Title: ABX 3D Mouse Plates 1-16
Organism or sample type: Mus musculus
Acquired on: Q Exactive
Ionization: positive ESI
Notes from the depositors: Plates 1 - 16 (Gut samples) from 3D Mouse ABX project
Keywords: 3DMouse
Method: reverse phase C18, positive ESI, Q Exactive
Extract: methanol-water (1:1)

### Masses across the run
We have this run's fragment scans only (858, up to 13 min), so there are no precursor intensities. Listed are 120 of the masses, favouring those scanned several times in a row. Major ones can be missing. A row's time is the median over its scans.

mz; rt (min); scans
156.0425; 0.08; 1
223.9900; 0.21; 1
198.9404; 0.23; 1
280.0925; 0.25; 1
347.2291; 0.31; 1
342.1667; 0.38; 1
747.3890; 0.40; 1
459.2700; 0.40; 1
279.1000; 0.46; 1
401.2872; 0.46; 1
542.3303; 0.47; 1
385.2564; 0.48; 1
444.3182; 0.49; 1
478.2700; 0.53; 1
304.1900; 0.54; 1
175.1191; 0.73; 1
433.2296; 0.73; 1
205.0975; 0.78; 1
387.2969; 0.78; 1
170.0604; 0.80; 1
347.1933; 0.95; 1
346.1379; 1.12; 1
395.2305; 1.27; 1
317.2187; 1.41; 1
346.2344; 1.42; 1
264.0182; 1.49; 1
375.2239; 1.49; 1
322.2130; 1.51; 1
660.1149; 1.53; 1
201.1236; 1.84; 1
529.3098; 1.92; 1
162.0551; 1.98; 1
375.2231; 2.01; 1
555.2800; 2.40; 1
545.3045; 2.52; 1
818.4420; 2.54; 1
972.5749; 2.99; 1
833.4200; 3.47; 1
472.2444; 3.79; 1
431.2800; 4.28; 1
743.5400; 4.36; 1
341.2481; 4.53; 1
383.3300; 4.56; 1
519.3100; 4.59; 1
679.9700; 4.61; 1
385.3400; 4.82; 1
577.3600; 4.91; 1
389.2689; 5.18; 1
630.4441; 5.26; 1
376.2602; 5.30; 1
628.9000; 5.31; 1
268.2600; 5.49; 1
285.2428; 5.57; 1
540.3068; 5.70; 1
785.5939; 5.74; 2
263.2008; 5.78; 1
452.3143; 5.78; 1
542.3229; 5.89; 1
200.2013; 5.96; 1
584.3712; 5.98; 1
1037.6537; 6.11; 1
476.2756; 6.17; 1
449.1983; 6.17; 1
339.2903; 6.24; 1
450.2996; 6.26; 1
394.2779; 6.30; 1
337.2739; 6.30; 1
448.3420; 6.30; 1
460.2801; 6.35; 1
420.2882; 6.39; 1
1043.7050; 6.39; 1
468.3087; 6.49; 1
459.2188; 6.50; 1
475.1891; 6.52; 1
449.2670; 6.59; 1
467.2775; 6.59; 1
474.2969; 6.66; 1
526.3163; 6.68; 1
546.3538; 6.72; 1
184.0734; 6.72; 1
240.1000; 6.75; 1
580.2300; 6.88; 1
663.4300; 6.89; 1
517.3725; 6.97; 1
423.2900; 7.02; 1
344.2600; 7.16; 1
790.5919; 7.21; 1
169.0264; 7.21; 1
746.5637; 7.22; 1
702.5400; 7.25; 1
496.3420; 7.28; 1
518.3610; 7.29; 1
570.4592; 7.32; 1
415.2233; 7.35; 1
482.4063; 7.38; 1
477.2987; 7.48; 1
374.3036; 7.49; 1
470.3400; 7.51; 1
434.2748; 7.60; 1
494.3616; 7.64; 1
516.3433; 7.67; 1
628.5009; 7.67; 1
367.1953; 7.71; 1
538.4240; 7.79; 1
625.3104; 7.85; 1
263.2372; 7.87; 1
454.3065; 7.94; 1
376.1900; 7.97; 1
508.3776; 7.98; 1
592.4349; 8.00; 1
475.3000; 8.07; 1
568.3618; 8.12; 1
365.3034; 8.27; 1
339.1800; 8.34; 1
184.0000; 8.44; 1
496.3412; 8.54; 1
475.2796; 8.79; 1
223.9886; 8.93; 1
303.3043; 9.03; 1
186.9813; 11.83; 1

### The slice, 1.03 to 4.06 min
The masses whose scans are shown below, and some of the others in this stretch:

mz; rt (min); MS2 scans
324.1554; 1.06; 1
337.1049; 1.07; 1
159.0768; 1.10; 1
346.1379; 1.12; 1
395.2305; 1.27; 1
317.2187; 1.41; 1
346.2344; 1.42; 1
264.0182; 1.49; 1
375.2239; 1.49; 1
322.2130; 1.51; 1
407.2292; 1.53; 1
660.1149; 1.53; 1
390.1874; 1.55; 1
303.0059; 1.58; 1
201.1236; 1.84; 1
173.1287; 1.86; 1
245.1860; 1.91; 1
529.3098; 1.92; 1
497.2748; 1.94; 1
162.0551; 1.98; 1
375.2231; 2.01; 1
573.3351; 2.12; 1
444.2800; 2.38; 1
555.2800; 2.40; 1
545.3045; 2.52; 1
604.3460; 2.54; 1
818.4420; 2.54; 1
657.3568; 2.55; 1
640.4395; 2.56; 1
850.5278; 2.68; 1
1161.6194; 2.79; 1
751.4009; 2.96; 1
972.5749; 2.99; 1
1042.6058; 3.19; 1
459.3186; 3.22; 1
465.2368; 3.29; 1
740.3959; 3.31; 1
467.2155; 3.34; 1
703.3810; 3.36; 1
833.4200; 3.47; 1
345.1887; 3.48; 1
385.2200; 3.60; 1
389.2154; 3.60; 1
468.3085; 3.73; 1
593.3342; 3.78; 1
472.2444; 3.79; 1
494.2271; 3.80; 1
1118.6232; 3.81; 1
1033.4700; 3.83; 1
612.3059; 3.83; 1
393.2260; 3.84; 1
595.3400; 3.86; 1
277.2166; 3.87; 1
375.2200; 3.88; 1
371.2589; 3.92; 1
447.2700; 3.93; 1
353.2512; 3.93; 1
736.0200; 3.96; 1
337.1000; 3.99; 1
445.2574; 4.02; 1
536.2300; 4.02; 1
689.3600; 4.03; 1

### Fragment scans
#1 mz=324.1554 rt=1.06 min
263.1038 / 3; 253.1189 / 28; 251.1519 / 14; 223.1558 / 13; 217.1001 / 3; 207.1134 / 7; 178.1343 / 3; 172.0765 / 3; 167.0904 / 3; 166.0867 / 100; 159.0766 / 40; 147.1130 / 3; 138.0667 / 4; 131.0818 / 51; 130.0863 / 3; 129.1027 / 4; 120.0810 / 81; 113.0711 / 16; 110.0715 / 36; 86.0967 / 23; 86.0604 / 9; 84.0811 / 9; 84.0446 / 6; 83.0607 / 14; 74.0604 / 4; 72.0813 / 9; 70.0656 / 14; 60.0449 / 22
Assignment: Likely Ala-Ser-Phe, CC(N)C(=O)NC(CO)C(=O)NC(Cc1ccccc1)C(=O)O or a close isomer (C15H21N3O5, [M+H]+). Confidence 0.76. Class: Polypeptides.
Fragment ions:
60.0449 = C2H6NO+
70.0656 = C4H8N+
72.0813 = C4H10N+
83.0607 = C4H7N2+
84.0446 = C4H6NO+
84.0811 = C5H10N+
86.0604 = C4H8NO+
86.0967 = C5H12N+
110.0715 = C5H8N3+
113.0711 = C5H9N2O+
120.0810 = C8H10N+
131.0818 = C5H11N2O2+ (C10H11NO3 lost)
159.0766 = C6H11N2O3+ (C9H11NO2 lost)
166.0867 = C9H12NO2+ (C6H10N2O3 lost)
207.1134 = C11H15N2O2+ (C4H7NO3 lost)
251.1519 = C14H21NO3+•
253.1189 = C12H17N2O4+ (C3H5NO lost)

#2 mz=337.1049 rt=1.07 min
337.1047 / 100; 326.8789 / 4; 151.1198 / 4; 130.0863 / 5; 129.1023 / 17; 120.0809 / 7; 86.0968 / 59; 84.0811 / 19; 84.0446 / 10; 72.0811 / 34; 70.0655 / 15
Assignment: Fragments with one fitting formula: 120.0809 C8H10N+, 86.0968 C5H12N+, 84.0811 C5H10N+, 84.0446 C4H6NO+, 72.0811 C4H10N+, 70.0655 C4H8N+. Commonly read as 86.0968 (leucine or isoleucine immonium), 84.0811 (lysine or pipecolate immonium), 84.0446 (glutamate or glutamine fragment), though other structures fit. Formula candidates: C15H17N2O7+, score 0.11.

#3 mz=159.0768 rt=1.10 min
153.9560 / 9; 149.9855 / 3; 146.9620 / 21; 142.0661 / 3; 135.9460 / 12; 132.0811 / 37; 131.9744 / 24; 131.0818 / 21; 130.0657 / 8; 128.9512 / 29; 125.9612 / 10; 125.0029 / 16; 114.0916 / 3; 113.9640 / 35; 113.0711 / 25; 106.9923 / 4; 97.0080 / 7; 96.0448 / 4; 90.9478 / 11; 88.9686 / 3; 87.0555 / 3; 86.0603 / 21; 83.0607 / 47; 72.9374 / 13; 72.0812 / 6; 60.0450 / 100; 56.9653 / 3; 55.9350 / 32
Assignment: The ion is C6H11N2O3+.

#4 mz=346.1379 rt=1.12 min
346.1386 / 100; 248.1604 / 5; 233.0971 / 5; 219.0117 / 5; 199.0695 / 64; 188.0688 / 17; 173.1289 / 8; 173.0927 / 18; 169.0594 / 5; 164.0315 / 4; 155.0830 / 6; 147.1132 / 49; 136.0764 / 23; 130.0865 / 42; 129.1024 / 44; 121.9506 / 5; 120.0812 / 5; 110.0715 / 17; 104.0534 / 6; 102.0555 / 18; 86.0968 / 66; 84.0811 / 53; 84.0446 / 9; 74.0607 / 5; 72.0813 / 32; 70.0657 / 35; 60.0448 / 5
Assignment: Comes out with scan 1, and together they fit one molecule, C15H21N3O5, as [M+H]+ there and [M+Na]+ here. The ion is then C15H21N3NaO5+.
Fragment ions:
60.0448 = C2H6NO+
70.0657 = C4H8N+
72.0813 = C4H10N+
74.0607 = C3H8NO+
84.0446 = C4H6NO+
84.0811 = C5H10N+
86.0968 = C5H12N+
102.0555 = C4H8NO2+
110.0715 = C5H8N3+
120.0812 = C8H10N+
129.1024 = C6H13N2O+
130.0865 = C6H12NO2+
136.0764 = C8H10NO+
147.1132 = C6H15N2O2+ (C9H6NNaO3 lost)
169.0594 = C5H10N2NaO3+ (C10H11NO2 lost)
173.0927 = C7H13N2O3+ (C8H8NNaO2 lost)
173.1289 = C8H17N2O2+ (C7H4NNaO3 lost)
188.0688 = C9H11NNaO2+ (C6H10N2O3 lost)
199.0695 = C6H12N2NaO4+ (C9H9NO lost)
346.1386 = C15H21N3NaO5+ precursor
Candidates for C15H21N3O5 [M+Na]+, with the chance of each:
Ser-Ala-Phe, CC(NC(=O)C(N)CO)C(=O)NC(Cc1ccccc1)C(=O)O 0.13
Ala-Ser-Phe, CC(N)C(=O)NC(CO)C(=O)NC(Cc1ccccc1)C(=O)O 0.05
not listed 0.82

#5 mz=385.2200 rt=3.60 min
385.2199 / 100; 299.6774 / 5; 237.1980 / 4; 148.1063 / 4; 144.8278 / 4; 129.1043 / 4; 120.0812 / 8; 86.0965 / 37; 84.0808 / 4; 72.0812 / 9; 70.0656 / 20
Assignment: Fragments with one fitting formula: 120.0812 C8H10N+, 86.0965 C5H12N+, 84.0808 C5H10N+, 72.0812 C4H10N+, 70.0656 C4H8N+. Commonly read as 120.0812 (phenylalanine immonium), 86.0965 (leucine or isoleucine immonium), 70.0656 (proline immonium), though other structures fit.

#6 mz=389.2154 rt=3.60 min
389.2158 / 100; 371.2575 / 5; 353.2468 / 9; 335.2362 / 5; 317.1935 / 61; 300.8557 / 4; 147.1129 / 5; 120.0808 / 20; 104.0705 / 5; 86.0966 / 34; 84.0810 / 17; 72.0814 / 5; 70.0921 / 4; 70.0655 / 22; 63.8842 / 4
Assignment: Fragments with one fitting formula: 147.1129 C6H15N2O2+, 120.0808 C8H10N+, 104.0705 C4H10NO2+, 86.0966 C5H12N+, 84.0810 C5H10N+, 72.0814 C4H10N+, 70.0655 C4H8N+. Commonly read as 120.0808 (phenylalanine immonium), 86.0966 (leucine or isoleucine immonium), 84.0810 (lysine or pipecolate immonium), though other structures fit. Formula candidates: C15H29N6O6+, score 0.12.

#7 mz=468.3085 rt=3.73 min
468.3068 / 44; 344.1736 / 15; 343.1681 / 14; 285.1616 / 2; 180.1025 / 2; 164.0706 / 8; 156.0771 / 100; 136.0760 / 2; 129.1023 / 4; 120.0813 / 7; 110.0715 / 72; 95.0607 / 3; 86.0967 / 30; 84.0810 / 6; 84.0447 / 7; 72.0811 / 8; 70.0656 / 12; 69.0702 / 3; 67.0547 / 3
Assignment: Tentative composition C24H42N3O6+. A better scan would help confirm this. Confidence 0.72.
Fragment ions:
70.0656 = C4H8N+
72.0811 = C4H10N+
84.0447 = C4H6NO+
84.0810 = C5H10N+
86.0967 = C5H12N+
110.0715 = C5H8N3+
120.0813 = C8H10N+
156.0771 = C6H10N3O2+
164.0706 = C9H10NO2+
468.3068 = C24H42N3O6+ precursor

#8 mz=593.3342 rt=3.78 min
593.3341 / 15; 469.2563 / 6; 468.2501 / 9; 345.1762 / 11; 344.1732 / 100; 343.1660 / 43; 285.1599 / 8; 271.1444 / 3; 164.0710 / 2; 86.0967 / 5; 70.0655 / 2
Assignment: Likely formula C33H44N4O6 ([M+H]+, ion C33H45N4O6+). Confidence 0.74. Class: Tetrapyrroles and derivatives.
Fragment ions:
86.0967 = C5H12N+
285.1599 = C17H21N2O2+
343.1660 = C19H23N2O4+
344.1732 = C19H24N2O4+•
468.2501 = C26H34N3O5+ (C7H11NO lost)
593.3341 = C33H45N4O6+ precursor
Candidates for C33H44N4O6 [M+H]+, with the chance of each:
CCC1=C(C)C(Cc2[nH]c(C=C3N=C(CC4NC(=O)C(C)C4CC)C(C)=C3CCC(=O)O)c(CCC(=O)O)c2C)NC1=O (in silico) 0.16
not listed 0.84

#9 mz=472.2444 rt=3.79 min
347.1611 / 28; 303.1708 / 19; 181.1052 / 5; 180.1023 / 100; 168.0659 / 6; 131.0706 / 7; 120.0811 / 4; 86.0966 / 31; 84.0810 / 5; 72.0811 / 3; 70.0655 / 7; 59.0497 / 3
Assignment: Tentative composition C25H34N3O6+. This ion alone may not settle the call. Confidence 0.82.
Fragment ions:
70.0655 = C4H8N+
84.0810 = C5H10N+
86.0966 = C5H12N+
131.0706 = C6H11O3+
168.0659 = C8H10NO3+
180.1023 = C10H14NO2+
303.1708 = C17H23N2O3+ (C8H11NO3 lost)
347.1611 = C18H23N2O5+ (C7H11NO lost)

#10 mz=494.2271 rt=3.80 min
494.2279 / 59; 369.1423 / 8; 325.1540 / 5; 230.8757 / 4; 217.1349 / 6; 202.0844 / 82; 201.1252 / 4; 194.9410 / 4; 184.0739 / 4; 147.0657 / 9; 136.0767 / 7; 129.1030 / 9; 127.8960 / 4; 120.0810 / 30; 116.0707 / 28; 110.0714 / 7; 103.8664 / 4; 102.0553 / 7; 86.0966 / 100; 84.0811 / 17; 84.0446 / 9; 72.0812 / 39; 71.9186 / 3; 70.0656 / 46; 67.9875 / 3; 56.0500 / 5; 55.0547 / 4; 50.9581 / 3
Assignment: Fragments with one fitting formula: 147.0657 C6H11O4+, 136.0767 C8H10NO+, 129.1030 C6H13N2O+, 120.0810 C8H10N+, 116.0707 C5H10NO2+, 110.0714 C5H8N3+, 102.0553 C4H8NO2+, 86.0966 C5H12N+, 84.0811 C5H10N+, 84.0446 C4H6NO+, 72.0812 C4H10N+, 70.0656 C4H8N+, 56.0500 C3H6N+. Commonly read as 120.0810 (phenylalanine immonium), 84.0811 (lysine or pipecolate immonium), 70.0656 (proline immonium), though other structures fit. Formula candidates: C25H33N3NaO6+, score 0.10.

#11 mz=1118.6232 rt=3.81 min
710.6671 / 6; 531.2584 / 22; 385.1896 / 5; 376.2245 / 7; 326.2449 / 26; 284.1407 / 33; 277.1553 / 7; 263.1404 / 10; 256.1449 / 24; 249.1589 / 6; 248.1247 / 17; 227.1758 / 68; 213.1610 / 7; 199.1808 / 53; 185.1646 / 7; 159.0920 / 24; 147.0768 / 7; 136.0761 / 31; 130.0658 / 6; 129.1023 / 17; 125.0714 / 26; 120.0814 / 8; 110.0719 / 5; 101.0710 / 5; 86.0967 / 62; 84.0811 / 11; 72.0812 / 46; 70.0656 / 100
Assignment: Likely formula C56H83N11O13 ([M+H]+, ion C56H84N11O13+). Confidence 0.73. Class: Polypeptides.
Fragment ions:
70.0656 = C4H8N+
72.0812 = C4H10N+
84.0811 = C5H10N+
86.0967 = C5H12N+
101.0710 = C4H9N2O+
110.0719 = C5H8N3+
120.0814 = C8H10N+
125.0714 = C6H9N2O+
129.1023 = C6H13N2O+
130.0658 = C9H8N+
136.0761 = C8H10NO+
147.0768 = C5H11N2O3+
159.0920 = C10H11N2+
185.1646 = C10H21N2O+
199.1808 = C11H23N2O+
213.1610 = C11H21N2O2+
227.1758 = C12H23N2O2+
248.1247 = C9H18N3O5+
256.1449 = C15H18N3O+
263.1404 = C14H19N2O3+
277.1553 = C15H21N2O3+
284.1407 = C16H18N3O2+
326.2449 = C17H32N3O3+
Candidates for C56H83N11O13 [M+H]+, with the chance of each:
CC(C)CC(N)C(=O)NC(CC(C)C)C(=O)NC(C(=O)NC(C(=O)NC(Cc1ccc(O)cc1)C(=O)N1CCCC1C(=O)NC(Cc1c[nH]c2ccccc12)C(=O)NC(C(=O)NC(CCC(N)=O)C(=O)O)C(C)O)C(C)C)C(C)C (in silico) 0.16
not listed 0.84

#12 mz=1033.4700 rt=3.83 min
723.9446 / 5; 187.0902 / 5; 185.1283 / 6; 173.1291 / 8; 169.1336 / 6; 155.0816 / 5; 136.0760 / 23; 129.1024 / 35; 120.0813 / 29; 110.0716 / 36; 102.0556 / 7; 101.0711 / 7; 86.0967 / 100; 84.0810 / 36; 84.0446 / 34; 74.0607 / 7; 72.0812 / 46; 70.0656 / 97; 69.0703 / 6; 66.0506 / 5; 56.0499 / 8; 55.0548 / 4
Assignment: Fragments with one fitting formula: 173.1291 C8H17N2O2+, 136.0760 C8H10NO+, 129.1024 C6H13N2O+, 120.0813 C8H10N+, 110.0716 C5H8N3+, 102.0556 C4H8NO2+, 101.0711 C4H9N2O+, 86.0967 C5H12N+, 84.0810 C5H10N+, 84.0446 C4H6NO+, 74.0607 C3H8NO+, 72.0812 C4H10N+, 70.0656 C4H8N+, 69.0703 C5H9+, 56.0499 C3H6N+. Commonly read as 136.0760 (tyrosine immonium), 120.0813 (phenylalanine immonium), 110.0716 (histidine immonium), though other structures fit.

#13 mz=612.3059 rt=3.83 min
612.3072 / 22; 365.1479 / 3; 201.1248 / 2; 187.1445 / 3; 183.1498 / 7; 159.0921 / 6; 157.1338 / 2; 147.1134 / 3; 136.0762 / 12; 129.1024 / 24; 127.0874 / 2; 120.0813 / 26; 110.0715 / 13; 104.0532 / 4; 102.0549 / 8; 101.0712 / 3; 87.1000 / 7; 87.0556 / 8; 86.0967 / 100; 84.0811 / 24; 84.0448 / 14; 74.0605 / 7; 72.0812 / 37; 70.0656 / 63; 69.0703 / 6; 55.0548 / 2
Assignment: Fragments with one fitting formula: 159.0921 C10H11N2+, 136.0762 C8H10NO+, 129.1024 C6H13N2O+, 120.0813 C8H10N+, 110.0715 C5H8N3+, 102.0549 C4H8NO2+, 87.0556 C3H7N2O+, 86.0967 C5H12N+, 84.0811 C5H10N+, 84.0448 C4H6NO+, 74.0605 C3H8NO+, 72.0812 C4H10N+, 70.0656 C4H8N+, 69.0703 C5H9+. Commonly read as 120.0813 (phenylalanine immonium), 86.0967 (leucine or isoleucine immonium), 84.0811 (lysine or pipecolate immonium), though other structures fit.

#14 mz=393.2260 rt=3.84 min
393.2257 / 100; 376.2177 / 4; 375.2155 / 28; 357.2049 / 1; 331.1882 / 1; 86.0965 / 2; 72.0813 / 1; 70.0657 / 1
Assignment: Likely 6-keto-PGF1a, CCCCCC(O)C=CC1C(O)CC(O)C1CC(=O)CCCCC(=O)O (C20H34O6, [M+Na]+). Confidence 0.71.
Fragment ions:
375.2155 = C20H32NaO5+ (H2O lost)
393.2257 = C20H34NaO6+ precursor
Candidates for C20H34O6 [M+Na]+, with the chance of each:
6-keto-PGF1a, CCCCCC(O)C=CC1C(O)CC(O)C1CC(=O)CCCCC(=O)O 0.71
grayanotoxin III, CC1(O)CC23CC(O)C4(O)C(CC(O)C4(C)C)C(C)(O)C2CCC1C3O 0.05
CC1(O)CC23CC1CCC2C(C)(O)C1CC(O)C(C)(C)C1(O)C(O)C3O 0.04
Kalmanol, CC1(O)CC2(O)CC(O)C3(O)C(CC(O)C3(C)C)C(C)(O)C3CCC1C32 0.03
not listed 0.17

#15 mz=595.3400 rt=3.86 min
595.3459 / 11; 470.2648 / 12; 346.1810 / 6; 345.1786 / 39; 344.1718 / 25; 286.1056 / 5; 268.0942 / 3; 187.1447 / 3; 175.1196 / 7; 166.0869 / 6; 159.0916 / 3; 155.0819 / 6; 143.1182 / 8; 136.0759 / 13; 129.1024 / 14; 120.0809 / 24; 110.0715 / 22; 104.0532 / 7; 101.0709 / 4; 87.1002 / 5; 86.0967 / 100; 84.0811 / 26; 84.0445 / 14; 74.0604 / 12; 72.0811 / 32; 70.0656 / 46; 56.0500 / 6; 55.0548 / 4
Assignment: Fragments with one fitting formula: 155.0819 C7H11N2O2+, 143.1182 C7H15N2O+, 136.0759 C8H10NO+, 129.1024 C6H13N2O+, 120.0809 C8H10N+, 110.0715 C5H8N3+, 86.0967 C5H12N+, 84.0811 C5H10N+, 84.0445 C4H6NO+, 74.0604 C3H8NO+, 72.0811 C4H10N+, 70.0656 C4H8N+, 56.0500 C3H6N+. Commonly read as 120.0809 (phenylalanine immonium), 110.0715 (histidine immonium), 86.0967 (leucine or isoleucine immonium), though other structures fit.

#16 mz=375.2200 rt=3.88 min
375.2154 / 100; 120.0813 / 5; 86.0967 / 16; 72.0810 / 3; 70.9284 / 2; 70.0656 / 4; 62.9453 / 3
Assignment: Fragments with one fitting formula: 120.0813 C8H10N+, 86.0967 C5H12N+, 72.0810 C4H10N+, 70.0656 C4H8N+. Commonly read as 120.0813 (phenylalanine immonium), 86.0967 (leucine or isoleucine immonium), 70.0656 (proline immonium), though other structures fit. Formula candidates: C22H32ClN2O+, score 0.23.

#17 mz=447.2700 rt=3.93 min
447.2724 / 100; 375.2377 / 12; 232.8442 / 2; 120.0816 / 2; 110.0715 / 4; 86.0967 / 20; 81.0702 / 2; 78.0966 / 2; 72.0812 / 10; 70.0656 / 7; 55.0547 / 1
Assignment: Fragments with one fitting formula: 120.0816 C8H10N+, 110.0715 C5H8N3+, 86.0967 C5H12N+, 81.0702 C6H9+, 72.0812 C4H10N+, 70.0656 C4H8N+, 55.0547 C4H7+. Commonly read as 110.0715 (histidine immonium), 86.0967 (leucine or isoleucine immonium), 70.0656 (proline immonium), though other structures fit. Formula candidates: C21H39N2O8+, score 0.32.

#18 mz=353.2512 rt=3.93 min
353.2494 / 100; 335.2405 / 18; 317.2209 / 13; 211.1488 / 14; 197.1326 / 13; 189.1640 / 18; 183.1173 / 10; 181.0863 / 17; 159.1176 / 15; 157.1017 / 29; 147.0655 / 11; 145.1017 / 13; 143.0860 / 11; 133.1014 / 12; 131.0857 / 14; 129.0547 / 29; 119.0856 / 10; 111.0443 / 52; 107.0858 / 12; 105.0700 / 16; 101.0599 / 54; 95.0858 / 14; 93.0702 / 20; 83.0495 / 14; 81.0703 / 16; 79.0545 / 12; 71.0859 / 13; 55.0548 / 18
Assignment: Neutral losses: H2O to 335.2405. Fragments with one fitting formula: 145.1017 C11H13+, 143.0860 C11H11+, 133.1014 C10H13+, 131.0857 C10H11+, 119.0856 C9H11+, 111.0443 C6H7O2+, 107.0858 C8H11+, 105.0700 C8H9+, 101.0599 C5H9O2+, 95.0858 C7H11+, 93.0702 C7H9+, 83.0495 C5H7O+, 81.0703 C6H9+, 79.0545 C6H7+, 71.0859 C5H11+, 55.0548 C4H7+.

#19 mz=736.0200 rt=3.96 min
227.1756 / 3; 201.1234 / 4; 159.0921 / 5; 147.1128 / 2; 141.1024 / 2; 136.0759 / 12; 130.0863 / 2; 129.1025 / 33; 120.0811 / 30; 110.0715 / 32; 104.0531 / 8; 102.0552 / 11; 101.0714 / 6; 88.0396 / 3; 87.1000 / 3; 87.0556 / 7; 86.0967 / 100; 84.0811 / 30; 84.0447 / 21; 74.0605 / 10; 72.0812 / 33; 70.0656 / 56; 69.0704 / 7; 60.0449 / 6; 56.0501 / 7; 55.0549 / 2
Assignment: Fragments with one fitting formula: 159.0921 C10H11N2+, 136.0759 C8H10NO+, 129.1025 C6H13N2O+, 120.0811 C8H10N+, 110.0715 C5H8N3+, 102.0552 C4H8NO2+, 101.0714 C4H9N2O+, 87.0556 C3H7N2O+, 86.0967 C5H12N+, 84.0811 C5H10N+, 84.0447 C4H6NO+, 74.0605 C3H8NO+, 72.0812 C4H10N+, 70.0656 C4H8N+, 69.0704 C5H9+, 60.0449 C2H6NO+, 56.0501 C3H6N+. Commonly read as 120.0811 (phenylalanine immonium), 110.0715 (histidine immonium), 86.0967 (leucine or isoleucine immonium), though other structures fit.

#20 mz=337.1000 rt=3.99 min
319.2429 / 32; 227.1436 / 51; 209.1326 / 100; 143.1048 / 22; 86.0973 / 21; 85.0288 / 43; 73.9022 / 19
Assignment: Fragments with one fitting formula: 86.0973 C5H12N+, 85.0288 C4H5O2+. Commonly read as 86.0973 (leucine or isoleucine immonium), though other structures fit.

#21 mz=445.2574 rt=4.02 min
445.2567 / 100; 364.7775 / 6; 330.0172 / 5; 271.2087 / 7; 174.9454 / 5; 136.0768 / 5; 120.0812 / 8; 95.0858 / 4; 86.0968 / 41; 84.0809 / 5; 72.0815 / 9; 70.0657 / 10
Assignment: Fragments with one fitting formula: 120.0812 C8H10N+, 95.0858 C7H11+, 86.0968 C5H12N+, 84.0809 C5H10N+, 72.0815 C4H10N+, 70.0657 C4H8N+. Commonly read as 120.0812 (phenylalanine immonium), 86.0968 (leucine or isoleucine immonium), 70.0657 (proline immonium), though other structures fit.

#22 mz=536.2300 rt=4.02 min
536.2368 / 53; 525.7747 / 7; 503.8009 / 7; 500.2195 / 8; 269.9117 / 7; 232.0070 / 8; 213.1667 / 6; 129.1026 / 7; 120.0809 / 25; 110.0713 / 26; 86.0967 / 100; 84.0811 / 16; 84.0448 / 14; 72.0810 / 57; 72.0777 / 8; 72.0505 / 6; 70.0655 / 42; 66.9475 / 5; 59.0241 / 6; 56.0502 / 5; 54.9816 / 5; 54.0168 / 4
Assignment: Fragments with one fitting formula: 129.1026 C6H13N2O+, 120.0809 C8H10N+, 110.0713 C5H8N3+, 86.0967 C5H12N+, 84.0811 C5H10N+, 84.0448 C4H6NO+, 72.0810 C4H10N+, 70.0655 C4H8N+, 56.0502 C3H6N+. Commonly read as 120.0809 (phenylalanine immonium), 110.0713 (histidine immonium), 86.0967 (leucine or isoleucine immonium), though other structures fit.

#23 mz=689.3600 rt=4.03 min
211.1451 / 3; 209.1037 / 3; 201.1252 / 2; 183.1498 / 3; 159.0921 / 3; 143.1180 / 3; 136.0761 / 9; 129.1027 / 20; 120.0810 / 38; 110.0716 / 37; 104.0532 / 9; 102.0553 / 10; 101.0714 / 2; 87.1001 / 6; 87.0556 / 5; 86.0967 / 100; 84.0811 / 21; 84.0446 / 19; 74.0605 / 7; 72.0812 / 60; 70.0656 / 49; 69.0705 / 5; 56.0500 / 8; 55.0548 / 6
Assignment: Fragments with one fitting formula: 136.0761 C8H10NO+, 129.1027 C6H13N2O+, 120.0810 C8H10N+, 110.0716 C5H8N3+, 102.0553 C4H8NO2+, 87.0556 C3H7N2O+, 86.0967 C5H12N+, 84.0811 C5H10N+, 84.0446 C4H6NO+, 74.0605 C3H8NO+, 72.0812 C4H10N+, 70.0656 C4H8N+, 69.0705 C5H9+, 56.0500 C3H6N+, 55.0548 C4H7+. Commonly read as 120.0810 (phenylalanine immonium), 110.0716 (histidine immonium), 86.0967 (leucine or isoleucine immonium), though other structures fit.

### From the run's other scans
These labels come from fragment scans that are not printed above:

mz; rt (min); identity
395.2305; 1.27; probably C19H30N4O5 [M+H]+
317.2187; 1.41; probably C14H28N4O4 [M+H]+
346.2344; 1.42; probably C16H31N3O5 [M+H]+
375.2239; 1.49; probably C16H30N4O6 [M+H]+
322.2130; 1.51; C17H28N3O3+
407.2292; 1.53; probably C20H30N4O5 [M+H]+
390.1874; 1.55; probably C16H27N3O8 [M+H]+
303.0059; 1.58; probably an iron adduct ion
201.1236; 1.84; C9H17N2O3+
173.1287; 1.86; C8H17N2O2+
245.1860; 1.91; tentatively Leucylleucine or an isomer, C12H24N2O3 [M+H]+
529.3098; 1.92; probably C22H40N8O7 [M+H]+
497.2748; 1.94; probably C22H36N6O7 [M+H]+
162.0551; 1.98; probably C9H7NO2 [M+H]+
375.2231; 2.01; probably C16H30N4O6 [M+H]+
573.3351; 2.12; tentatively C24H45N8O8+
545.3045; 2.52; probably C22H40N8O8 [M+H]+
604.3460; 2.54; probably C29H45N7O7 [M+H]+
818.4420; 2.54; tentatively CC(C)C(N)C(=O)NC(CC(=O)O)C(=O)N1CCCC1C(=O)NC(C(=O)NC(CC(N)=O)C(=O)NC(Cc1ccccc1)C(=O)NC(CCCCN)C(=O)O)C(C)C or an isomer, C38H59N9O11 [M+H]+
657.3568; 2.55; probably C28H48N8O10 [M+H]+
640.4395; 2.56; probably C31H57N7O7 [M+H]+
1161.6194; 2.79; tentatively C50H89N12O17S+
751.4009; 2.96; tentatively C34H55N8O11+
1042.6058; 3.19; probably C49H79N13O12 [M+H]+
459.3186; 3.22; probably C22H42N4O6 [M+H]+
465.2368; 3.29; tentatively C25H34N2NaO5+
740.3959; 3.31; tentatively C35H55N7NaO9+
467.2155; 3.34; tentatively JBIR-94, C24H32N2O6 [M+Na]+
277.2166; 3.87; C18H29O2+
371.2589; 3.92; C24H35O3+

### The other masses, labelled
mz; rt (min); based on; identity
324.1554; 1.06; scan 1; likely Ala-Ser-Phe or an isomer, C15H21N3O5 [M+H]+
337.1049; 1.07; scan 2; not assigned
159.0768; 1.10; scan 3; probably C6H11N2O3+
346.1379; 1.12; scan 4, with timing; probably [M+Na]+ of the molecule that gives 324.1554 (likely Ala-Ser-Phe or an isomer)
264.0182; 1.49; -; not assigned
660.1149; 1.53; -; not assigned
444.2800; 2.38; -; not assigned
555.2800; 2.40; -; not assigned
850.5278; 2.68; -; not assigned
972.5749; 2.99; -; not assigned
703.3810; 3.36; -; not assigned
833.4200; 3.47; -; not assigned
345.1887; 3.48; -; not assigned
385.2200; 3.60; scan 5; not assigned
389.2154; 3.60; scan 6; not assigned
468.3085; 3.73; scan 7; tentatively C24H42N3O6+
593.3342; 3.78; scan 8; probably C33H44N4O6 [M+H]+
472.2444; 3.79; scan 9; tentatively C25H34N3O6+
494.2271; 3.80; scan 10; not assigned
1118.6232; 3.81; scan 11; probably C56H83N11O13 [M+H]+
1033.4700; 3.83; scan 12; not assigned
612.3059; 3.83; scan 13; not assigned
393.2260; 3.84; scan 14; likely 6-keto-PGF1a, C20H34O6 [M+Na]+
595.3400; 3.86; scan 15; not assigned
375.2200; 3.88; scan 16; not assigned
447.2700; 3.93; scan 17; not assigned
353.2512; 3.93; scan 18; not assigned
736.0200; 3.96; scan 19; not assigned
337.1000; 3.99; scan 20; not assigned
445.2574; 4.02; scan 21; not assigned
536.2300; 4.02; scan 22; not assigned
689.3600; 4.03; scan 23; not assigned

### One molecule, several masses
- At 1.06 min, 2 masses probably come from one molecule, likely Ala-Ser-Phe or an isomer (C15H21N3O5): 324.1554 [M+H]+ and 346.1379 [M+Na]+.